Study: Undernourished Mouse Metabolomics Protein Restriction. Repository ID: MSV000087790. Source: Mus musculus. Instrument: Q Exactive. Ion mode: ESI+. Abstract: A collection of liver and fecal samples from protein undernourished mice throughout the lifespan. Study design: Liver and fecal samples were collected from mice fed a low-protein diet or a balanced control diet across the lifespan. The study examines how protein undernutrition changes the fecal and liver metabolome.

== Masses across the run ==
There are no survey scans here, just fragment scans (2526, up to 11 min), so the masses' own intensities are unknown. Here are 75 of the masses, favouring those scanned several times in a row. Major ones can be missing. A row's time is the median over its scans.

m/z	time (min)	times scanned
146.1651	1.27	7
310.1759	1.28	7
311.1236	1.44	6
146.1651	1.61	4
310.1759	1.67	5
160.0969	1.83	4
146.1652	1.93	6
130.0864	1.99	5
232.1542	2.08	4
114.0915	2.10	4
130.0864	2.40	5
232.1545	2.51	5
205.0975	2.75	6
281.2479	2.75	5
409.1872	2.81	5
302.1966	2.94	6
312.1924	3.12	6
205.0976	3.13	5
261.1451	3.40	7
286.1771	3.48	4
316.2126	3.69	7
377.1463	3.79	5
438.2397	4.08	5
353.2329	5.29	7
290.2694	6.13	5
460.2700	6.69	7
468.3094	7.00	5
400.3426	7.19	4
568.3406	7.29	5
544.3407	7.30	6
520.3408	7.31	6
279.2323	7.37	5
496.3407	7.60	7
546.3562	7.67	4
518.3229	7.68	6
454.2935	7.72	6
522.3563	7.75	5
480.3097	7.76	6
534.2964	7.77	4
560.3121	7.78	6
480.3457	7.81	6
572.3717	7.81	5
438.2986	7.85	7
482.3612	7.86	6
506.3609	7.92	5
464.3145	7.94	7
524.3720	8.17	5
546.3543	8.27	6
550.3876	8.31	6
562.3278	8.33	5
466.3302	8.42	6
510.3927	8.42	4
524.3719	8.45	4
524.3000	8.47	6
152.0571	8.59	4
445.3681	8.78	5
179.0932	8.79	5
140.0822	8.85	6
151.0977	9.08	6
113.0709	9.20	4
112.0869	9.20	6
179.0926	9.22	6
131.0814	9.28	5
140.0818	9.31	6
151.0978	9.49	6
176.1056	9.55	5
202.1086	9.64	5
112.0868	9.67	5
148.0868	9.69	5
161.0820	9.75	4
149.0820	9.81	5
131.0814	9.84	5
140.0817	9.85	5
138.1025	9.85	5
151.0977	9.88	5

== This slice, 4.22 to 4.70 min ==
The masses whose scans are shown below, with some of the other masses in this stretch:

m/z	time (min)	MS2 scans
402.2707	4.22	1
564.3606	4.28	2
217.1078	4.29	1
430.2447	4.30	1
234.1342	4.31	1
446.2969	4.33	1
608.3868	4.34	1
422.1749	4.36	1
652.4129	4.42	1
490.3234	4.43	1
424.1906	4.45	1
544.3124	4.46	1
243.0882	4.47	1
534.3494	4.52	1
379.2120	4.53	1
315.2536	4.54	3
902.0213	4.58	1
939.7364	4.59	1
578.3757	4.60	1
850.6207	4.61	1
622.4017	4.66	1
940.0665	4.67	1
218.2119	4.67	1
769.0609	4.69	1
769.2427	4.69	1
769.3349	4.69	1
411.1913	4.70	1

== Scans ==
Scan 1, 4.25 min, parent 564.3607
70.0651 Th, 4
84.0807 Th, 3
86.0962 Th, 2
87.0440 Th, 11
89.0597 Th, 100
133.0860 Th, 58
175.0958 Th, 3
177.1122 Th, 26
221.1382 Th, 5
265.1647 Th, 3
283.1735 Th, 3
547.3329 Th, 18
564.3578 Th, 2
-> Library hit: dodecaethylene glycol; C24H50O13; [M+NH4]+; OCCOCCOCCOCCOCCOCCOCCOCCOCCOCCOCCOCCO. Class: Organooxygen compounds.
Assigned peaks: m/z 87.0440 C4H7O2+; m/z 89.0597 C4H9O2+; m/z 133.0860 C6H13O3+; m/z 175.0958 C8H15O4+; m/z 177.1122 C8H17O4+; m/z 221.1382 C10H21O5+; m/z 265.1647 C12H25O6+; m/z 547.3329 C24H51O13+ (loss of NH3); m/z 564.3578 precursor

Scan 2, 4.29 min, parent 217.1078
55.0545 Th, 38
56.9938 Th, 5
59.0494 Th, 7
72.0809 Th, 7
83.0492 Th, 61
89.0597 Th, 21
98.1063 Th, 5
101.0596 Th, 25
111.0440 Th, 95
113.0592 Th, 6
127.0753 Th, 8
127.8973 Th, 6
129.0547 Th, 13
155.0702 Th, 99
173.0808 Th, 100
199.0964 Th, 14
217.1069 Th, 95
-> Ion formula C10H17O5+; adduct and structure open. Estimated probability 0.99.
Assigned peaks: m/z 55.0545 C4H7+; m/z 59.0494 C3H7O+; m/z 83.0492 C5H7O+; m/z 89.0597 C4H9O2+; m/z 101.0596 C5H9O2+; m/z 111.0440 C6H7O2+; m/z 113.0592 C6H9O2+; m/z 127.0753 C7H11O2+ (loss of C3H6O3); m/z 129.0547 C6H9O3+ (loss of C4H8O2); m/z 155.0702 C8H11O3+ (loss of C2H6O2); m/z 173.0808 C8H13O4+ (loss of C2H4O); m/z 199.0964 C10H15O4+ (loss of H2O); m/z 217.1069 precursor

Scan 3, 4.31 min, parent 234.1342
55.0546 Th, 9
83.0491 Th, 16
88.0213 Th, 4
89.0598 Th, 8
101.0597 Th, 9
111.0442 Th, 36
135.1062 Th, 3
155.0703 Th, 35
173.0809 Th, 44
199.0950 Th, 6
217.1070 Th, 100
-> Ion formula C10H20NO5+; adduct and structure open. Estimated probability 1.00.
Assigned peaks: m/z 55.0546 C4H7+; m/z 83.0491 C5H7O+; m/z 89.0598 C4H9O2+; m/z 101.0597 C5H9O2+; m/z 111.0442 C6H7O2+; m/z 155.0703 C8H11O3+; m/z 173.0809 C8H13O4+ (loss of C2H7NO); m/z 217.1070 C10H17O5+ (loss of NH3)

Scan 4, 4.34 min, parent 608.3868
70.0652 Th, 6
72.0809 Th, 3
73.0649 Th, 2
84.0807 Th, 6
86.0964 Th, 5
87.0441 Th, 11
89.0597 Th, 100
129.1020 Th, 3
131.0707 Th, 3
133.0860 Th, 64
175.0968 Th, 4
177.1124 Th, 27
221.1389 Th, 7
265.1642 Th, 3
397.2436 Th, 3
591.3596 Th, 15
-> Ion formula C26H58NO14+; adduct and structure open. Estimated probability 0.99. Class: Organooxygen compounds.
Assigned peaks: m/z 87.0441 C4H7O2+; m/z 89.0597 C4H9O2+; m/z 133.0860 C6H13O3+; m/z 177.1124 C8H17O4+; m/z 221.1389 C10H21O5+; m/z 591.3596 C26H55O14+ (loss of NH3)

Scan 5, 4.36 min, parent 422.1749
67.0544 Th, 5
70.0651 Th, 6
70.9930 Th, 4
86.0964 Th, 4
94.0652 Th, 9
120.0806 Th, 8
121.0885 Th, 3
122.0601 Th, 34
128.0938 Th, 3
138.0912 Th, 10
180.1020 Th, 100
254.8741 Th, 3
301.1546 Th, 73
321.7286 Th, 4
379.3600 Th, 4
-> Best ion formula, uncertain: C20H28N3O5S+. Estimated probability 0.62.
Assigned peaks: m/z 67.0544 C5H7+; m/z 70.0651 C4H8N+; m/z 94.0652 C6H8N+; m/z 120.0806 C8H10N+; m/z 122.0601 C7H8NO+; m/z 138.0912 C8H12NO+; m/z 180.1020 C10H14NO2+; m/z 301.1546 C17H21N2O3+

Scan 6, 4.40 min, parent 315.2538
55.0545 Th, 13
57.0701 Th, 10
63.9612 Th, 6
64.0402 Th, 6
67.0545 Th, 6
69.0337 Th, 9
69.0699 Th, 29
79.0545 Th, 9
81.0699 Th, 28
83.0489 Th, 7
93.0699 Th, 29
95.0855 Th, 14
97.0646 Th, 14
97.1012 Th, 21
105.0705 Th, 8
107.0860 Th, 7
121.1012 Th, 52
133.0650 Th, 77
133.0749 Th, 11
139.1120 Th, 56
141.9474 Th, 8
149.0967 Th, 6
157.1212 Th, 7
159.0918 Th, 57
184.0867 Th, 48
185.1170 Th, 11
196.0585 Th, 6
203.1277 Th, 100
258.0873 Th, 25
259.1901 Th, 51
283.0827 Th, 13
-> Tentatively Dibutyl sebacate, CCCCOC(=O)CCCCCCCCC(=O)OCCCC (C18H34O4, [M+H]+). Estimated probability 0.62.
Assigned peaks: m/z 55.0545 C4H7+; m/z 57.0701 C4H9+; m/z 67.0545 C5H7+; m/z 69.0337 C4H5O+; m/z 69.0699 C5H9+; m/z 79.0545 C6H7+; m/z 81.0699 C6H9+; m/z 83.0489 C5H7O+; m/z 93.0699 C7H9+; m/z 95.0855 C7H11+; m/z 97.0646 C6H9O+; m/z 97.1012 C7H13+; m/z 105.0705 C8H9+; m/z 107.0860 C8H11+; m/z 121.1012 C9H13+; m/z 133.0650 C9H9O+; m/z 139.1120 C9H15O+; m/z 149.0967 C10H13O+; m/z 185.1170 C10H17O3+; m/z 203.1277 C10H19O4+; m/z 259.1901 C14H27O4+ (loss of C4H8)
Possible structures for C18H34O4 [M+H]+ (probability): Dibutyl sebacate, CCCCOC(=O)CCCCCCCCC(=O)OCCCC: 0.62; 1-O-butyl 10-O-(2-methylpropyl) decanedioate, CCCCOC(=O)CCCCCCCCC(=O)OCC(C)C: 0.10; bis(2-methylpropyl) decanedioate, CC(C)COC(=O)CCCCCCCCC(=O)OCC(C)C: 0.04; not listed: 0.24

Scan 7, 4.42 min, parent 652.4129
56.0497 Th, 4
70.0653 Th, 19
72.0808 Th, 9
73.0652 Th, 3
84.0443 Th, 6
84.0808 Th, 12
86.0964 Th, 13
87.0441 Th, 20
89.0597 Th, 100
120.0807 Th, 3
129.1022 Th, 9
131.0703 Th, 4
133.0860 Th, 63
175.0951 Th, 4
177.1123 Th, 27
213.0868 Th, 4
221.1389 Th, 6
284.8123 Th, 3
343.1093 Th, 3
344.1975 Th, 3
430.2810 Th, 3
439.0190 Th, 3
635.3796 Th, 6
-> [M+NH4]+ of C28H58O15, probably HO-PEG14-OH, OCCOCCOCCOCCOCCOCCOCCOCCOCCOCCOCCOCCOCCOCCO. Estimated probability 0.82. Class: Organooxygen compounds.
Assigned peaks: m/z 87.0441 C4H7O2+; m/z 89.0597 C4H9O2+; m/z 133.0860 C6H13O3+; m/z 177.1123 C8H17O4+; m/z 221.1389 C10H21O5+
Possible structures for C28H58O15 [M+NH4]+ (probability): HO-PEG14-OH, OCCOCCOCCOCCOCCOCCOCCOCCOCCOCCOCCOCCOCCOCCO: 0.82; not listed: 0.18

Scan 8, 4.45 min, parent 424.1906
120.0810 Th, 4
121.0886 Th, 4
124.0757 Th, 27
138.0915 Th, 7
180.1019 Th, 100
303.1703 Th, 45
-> Tentative formulas, best first: C20H30N3O5S+ 0.51. The first would be C20H29N3O5S as [M+H]+. Assuming C20H30N3O5S+: assigned ions: 303.1703 C17H23N2O3+, 180.1019 C10H14NO2+, 138.0915 C8H12NO+, 124.0757 C7H10NO+. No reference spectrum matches.

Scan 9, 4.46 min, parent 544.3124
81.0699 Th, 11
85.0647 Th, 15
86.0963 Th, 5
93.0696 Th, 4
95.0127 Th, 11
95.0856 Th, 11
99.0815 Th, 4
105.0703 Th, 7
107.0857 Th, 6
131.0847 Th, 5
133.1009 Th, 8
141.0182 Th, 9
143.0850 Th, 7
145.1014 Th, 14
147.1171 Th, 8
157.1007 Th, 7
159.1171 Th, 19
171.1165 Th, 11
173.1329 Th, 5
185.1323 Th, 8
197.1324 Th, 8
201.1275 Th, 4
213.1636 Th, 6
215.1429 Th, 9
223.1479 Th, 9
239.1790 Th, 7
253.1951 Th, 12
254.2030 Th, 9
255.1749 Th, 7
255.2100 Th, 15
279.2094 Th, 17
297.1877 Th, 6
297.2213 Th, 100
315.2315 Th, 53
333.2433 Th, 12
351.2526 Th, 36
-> Tentative formulas, best first: C27H46NO10+ 0.82. Assuming C27H46NO10+: fragment formulas: 351.2526 C21H35O4+, 333.2433 C21H33O3+, 315.2315 C21H31O2+, 297.2213 C21H29O+, 255.2100 C19H27+, 255.1749 C18H23O+, 253.1951 C19H25+, 239.1790 C18H23+, 223.1479 C17H19+, 215.1429 C15H19O+, 213.1636 C16H21+, 197.1324 C15H17+, 185.1323 C14H17+, 173.1329 C13H17+, 171.1165 C13H15+, 159.1171 C12H15+, 157.1007 C12H13+, 147.1171 C11H15+, 145.1014 C11H13+, 143.0850 C11H11+, 141.0182 C6H5O4+, 133.1009 C10H13+, 131.0847 C10H11+, 107.0857 C8H11+, 105.0703 C8H9+, 95.0856 C7H11+, 95.0127 C5H3O2+, 93.0696 C7H9+, 85.0647 C5H9O+, 81.0699 C6H9+. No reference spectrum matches. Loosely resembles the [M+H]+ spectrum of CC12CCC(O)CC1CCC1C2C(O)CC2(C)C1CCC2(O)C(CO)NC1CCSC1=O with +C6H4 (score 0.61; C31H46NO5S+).

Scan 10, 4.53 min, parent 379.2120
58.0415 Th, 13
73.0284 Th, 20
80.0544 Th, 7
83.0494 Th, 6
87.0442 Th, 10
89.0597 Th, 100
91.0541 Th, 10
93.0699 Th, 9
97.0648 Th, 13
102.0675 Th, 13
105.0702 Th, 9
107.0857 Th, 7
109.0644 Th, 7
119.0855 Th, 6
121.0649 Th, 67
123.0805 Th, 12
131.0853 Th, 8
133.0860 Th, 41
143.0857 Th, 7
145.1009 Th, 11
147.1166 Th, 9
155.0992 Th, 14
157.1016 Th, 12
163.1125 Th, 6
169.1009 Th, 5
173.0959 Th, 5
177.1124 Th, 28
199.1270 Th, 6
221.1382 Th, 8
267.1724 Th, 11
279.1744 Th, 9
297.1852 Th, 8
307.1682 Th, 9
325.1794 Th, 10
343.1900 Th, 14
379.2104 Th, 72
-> Likely formula C21H30O6 ([M+H]+, ion C21H31O6+). Estimated probability 0.98. Class: Steroids and steroid derivatives.
Assigned peaks: m/z 73.0284 C3H5O2+; m/z 83.0494 C5H7O+; m/z 87.0442 C4H7O2+; m/z 91.0541 C7H7+; m/z 93.0699 C7H9+; m/z 97.0648 C6H9O+; m/z 105.0702 C8H9+; m/z 107.0857 C8H11+; m/z 109.0644 C7H9O+; m/z 119.0855 C9H11+; m/z 121.0649 C8H9O+; m/z 123.0805 C8H11O+; m/z 131.0853 C10H11+; m/z 143.0857 C11H11+; m/z 145.1009 C11H13+; m/z 147.1166 C11H15+; m/z 157.1016 C12H13+; m/z 163.1125 C11H15O+; m/z 169.1009 C13H13+; m/z 173.0959 C12H13O+; m/z 279.1744 C20H23O+; m/z 297.1852 C20H25O2+; m/z 307.1682 C21H23O2+; m/z 325.1794 C21H25O3+ (loss of 3 H2O); m/z 343.1900 C21H27O4+ (loss of 2 H2O); m/z 379.2104 precursor
Possible structures for C21H30O6 [M+H]+ (probability): CC12CCC(=O)C=C1CCC1C2C(O)CC2(C)C1CCC2(O)C(=O)C(O)O: 0.15; CC12CCC(=O)C=C1CCC1C2C(O)CC23COC(O)(CO)C2(O)CCC13: 0.13; CC12CCC(=O)CC1=CCC1C2C(O)CC2(C)C1CC(O)C2(O)C(=O)CO: 0.07; 18-hydroxycortisol, CC12CCC(=O)C=C1CCC1C2C(O)CC2(CO)C1CCC2(O)C(=O)CO: 0.06; CC12CCC(=O)C=C1CCC1C2C(O)(O)CC2(C)C1CCC2(O)C(=O)CO: 0.06; not listed: 0.53

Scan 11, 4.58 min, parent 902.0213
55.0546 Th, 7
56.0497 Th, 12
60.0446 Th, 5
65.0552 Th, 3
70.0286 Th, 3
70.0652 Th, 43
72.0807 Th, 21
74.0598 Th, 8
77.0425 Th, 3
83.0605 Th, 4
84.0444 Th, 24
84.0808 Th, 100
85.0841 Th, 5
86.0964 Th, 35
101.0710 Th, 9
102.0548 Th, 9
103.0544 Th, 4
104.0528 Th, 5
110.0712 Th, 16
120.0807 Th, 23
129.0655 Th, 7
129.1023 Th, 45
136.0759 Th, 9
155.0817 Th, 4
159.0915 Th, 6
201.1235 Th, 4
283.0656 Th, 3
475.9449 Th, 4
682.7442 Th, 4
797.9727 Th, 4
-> Low-mass fragments fit 159.0915 C10H11N2+, 136.0759 C8H10NO+, 129.1023 C6H13N2O+, 129.0655 C5H9N2O2+, 120.0807 C8H10N+, 110.0712 C5H8N3+, 102.0548 C4H8NO2+, 101.0710 C4H9N2O+, 86.0964 C5H12N+, 84.0808 C5H10N+, 84.0444 C4H6NO+, 74.0598 C3H8NO+, 72.0807 C4H10N+, 70.0652 C4H8N+, 60.0446 C2H6NO+, 56.0497 C3H6N+, 55.0546 C4H7+. No confident formula. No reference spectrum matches.

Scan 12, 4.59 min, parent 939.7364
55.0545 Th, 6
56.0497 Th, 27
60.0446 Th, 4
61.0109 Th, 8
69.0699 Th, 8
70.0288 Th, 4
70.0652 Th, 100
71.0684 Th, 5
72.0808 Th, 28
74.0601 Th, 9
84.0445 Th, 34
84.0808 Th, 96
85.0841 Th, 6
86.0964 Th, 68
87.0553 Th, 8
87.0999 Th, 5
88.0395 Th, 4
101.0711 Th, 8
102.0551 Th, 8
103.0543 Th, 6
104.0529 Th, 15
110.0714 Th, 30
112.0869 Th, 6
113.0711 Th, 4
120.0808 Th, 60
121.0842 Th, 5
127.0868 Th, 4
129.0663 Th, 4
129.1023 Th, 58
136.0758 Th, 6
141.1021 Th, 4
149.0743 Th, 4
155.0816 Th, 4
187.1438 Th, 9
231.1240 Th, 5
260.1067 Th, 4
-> Low-mass fragments fit 136.0758 C8H10NO+, 129.1023 C6H13N2O+, 120.0808 C8H10N+, 112.0869 C5H10N3+, 110.0714 C5H8N3+, 103.0543 C8H7+, 102.0551 C4H8NO2+, 101.0711 C4H9N2O+, 87.0553 C3H7N2O+, 86.0964 C5H12N+, 84.0808 C5H10N+, 84.0445 C4H6NO+, 74.0601 C3H8NO+, 72.0808 C4H10N+, 70.0652 C4H8N+, 69.0699 C5H9+, 56.0497 C3H6N+, 55.0545 C4H7+. No confident formula. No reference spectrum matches.

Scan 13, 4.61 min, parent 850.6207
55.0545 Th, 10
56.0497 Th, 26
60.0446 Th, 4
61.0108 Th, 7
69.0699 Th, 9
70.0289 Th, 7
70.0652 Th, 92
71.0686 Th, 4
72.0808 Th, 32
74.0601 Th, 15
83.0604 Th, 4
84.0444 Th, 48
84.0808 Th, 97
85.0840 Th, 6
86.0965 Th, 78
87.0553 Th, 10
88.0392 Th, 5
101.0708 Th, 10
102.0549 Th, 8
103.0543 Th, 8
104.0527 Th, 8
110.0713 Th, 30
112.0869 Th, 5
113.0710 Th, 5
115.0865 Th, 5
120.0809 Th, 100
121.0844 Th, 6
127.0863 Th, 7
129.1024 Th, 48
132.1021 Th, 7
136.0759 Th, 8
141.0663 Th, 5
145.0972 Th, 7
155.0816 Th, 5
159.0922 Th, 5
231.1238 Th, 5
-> Low-mass fragments fit 145.0972 C6H13N2O2+, 136.0759 C8H10NO+, 132.1021 C6H14NO2+, 129.1024 C6H13N2O+, 120.0809 C8H10N+, 112.0869 C5H10N3+, 110.0713 C5H8N3+, 103.0543 C8H7+, 102.0549 C4H8NO2+, 101.0708 C4H9N2O+, 87.0553 C3H7N2O+, 86.0965 C5H12N+, 84.0808 C5H10N+, 84.0444 C4H6NO+, 74.0601 C3H8NO+, 72.0808 C4H10N+, 70.0652 C4H8N+, 70.0289 C3H4NO+, 69.0699 C5H9+, 56.0497 C3H6N+, 55.0545 C4H7+. No confident formula. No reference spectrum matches.

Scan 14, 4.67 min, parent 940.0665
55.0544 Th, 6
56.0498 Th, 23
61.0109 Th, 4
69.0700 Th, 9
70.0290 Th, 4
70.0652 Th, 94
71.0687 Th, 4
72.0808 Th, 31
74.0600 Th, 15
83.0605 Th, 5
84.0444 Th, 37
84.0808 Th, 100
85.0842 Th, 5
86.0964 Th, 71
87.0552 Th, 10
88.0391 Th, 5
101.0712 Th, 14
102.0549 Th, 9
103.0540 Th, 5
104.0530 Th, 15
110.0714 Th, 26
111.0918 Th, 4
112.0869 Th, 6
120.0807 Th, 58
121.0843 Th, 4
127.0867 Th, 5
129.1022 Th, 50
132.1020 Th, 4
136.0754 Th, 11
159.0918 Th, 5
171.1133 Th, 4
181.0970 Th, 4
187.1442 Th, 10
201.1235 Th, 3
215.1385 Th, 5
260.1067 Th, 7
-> Low-mass fragments fit 129.1022 C6H13N2O+, 127.0867 C6H11N2O+, 120.0807 C8H10N+, 112.0869 C5H10N3+, 110.0714 C5H8N3+, 103.0540 C8H7+, 102.0549 C4H8NO2+, 101.0712 C4H9N2O+, 87.0552 C3H7N2O+, 86.0964 C5H12N+, 84.0808 C5H10N+, 84.0444 C4H6NO+, 74.0600 C3H8NO+, 72.0808 C4H10N+, 70.0652 C4H8N+, 69.0700 C5H9+, 56.0498 C3H6N+, 55.0544 C4H7+. No confident formula. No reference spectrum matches.

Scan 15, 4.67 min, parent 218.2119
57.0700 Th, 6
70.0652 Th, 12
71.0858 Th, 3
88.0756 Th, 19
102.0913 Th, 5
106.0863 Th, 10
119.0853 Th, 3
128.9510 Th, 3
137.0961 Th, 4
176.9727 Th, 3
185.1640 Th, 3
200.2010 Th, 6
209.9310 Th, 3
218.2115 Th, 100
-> Tentatively 2-[2-hydroxyethyl(octyl)amino]ethanol, CCCCCCCCN(CCO)CCO (C12H27NO2, [M+H]+). Estimated probability 0.57. Class: Organonitrogen compounds.
Assigned peaks: m/z 57.0700 C4H9+; m/z 70.0652 C4H8N+; m/z 71.0858 C5H11+; m/z 88.0756 C4H10NO+; m/z 102.0913 C5H12NO+; m/z 106.0863 C4H12NO2+; m/z 200.2010 C12H26NO+ (loss of H2O); m/z 218.2115 precursor
Possible structures (probability): 2-[2-hydroxyethyl(octyl)amino]ethanol, CCCCCCCCN(CCO)CCO as [M+H]+: 0.57; Dodecanoic acid, CCCCCCCCCCCC(=O)O as [M+NH4]+: 0.07; not listed: 0.36

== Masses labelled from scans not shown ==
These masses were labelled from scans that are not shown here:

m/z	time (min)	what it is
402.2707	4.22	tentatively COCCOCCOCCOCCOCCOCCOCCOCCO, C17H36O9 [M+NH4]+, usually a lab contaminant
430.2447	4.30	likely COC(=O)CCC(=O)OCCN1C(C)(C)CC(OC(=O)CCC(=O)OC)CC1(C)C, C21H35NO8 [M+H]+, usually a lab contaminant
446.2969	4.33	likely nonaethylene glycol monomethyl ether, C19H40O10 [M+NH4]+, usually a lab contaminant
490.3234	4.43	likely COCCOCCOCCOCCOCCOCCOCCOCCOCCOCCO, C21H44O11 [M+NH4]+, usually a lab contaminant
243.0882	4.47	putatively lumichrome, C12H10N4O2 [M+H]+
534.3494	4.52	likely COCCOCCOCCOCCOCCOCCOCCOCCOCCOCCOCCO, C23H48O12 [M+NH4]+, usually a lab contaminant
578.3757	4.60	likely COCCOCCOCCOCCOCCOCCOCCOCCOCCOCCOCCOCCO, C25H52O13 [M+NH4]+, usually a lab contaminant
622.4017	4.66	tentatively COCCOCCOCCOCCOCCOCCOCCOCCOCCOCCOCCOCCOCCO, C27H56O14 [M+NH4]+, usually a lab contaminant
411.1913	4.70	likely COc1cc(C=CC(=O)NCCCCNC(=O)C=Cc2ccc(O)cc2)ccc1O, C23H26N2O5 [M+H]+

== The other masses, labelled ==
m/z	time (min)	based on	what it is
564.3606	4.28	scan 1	putatively dodecaethylene glycol, C24H50O13 [M+NH4]+, usually a lab contaminant
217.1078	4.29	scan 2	C10H17O5+
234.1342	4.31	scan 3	C10H20NO5+
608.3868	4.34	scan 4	C26H58NO14+
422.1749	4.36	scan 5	tentatively C20H28N3O5S+
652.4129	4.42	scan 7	likely HO-PEG14-OH, C28H58O15 [M+NH4]+, usually a lab contaminant
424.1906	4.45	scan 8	unknown
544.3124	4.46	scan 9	unknown
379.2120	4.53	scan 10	probably C21H30O6 [M+H]+
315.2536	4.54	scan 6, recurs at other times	tentatively Dibutyl sebacate, C18H34O4 [M+H]+, usually a lab contaminant (perhaps background, or a peak's tail)
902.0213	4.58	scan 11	unknown
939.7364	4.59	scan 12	unknown
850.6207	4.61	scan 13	unknown
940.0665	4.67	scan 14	unknown
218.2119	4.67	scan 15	tentatively 2-[2-hydroxyethyl(octyl)amino]ethanol, C12H27NO2 [M+H]+, usually a lab contaminant
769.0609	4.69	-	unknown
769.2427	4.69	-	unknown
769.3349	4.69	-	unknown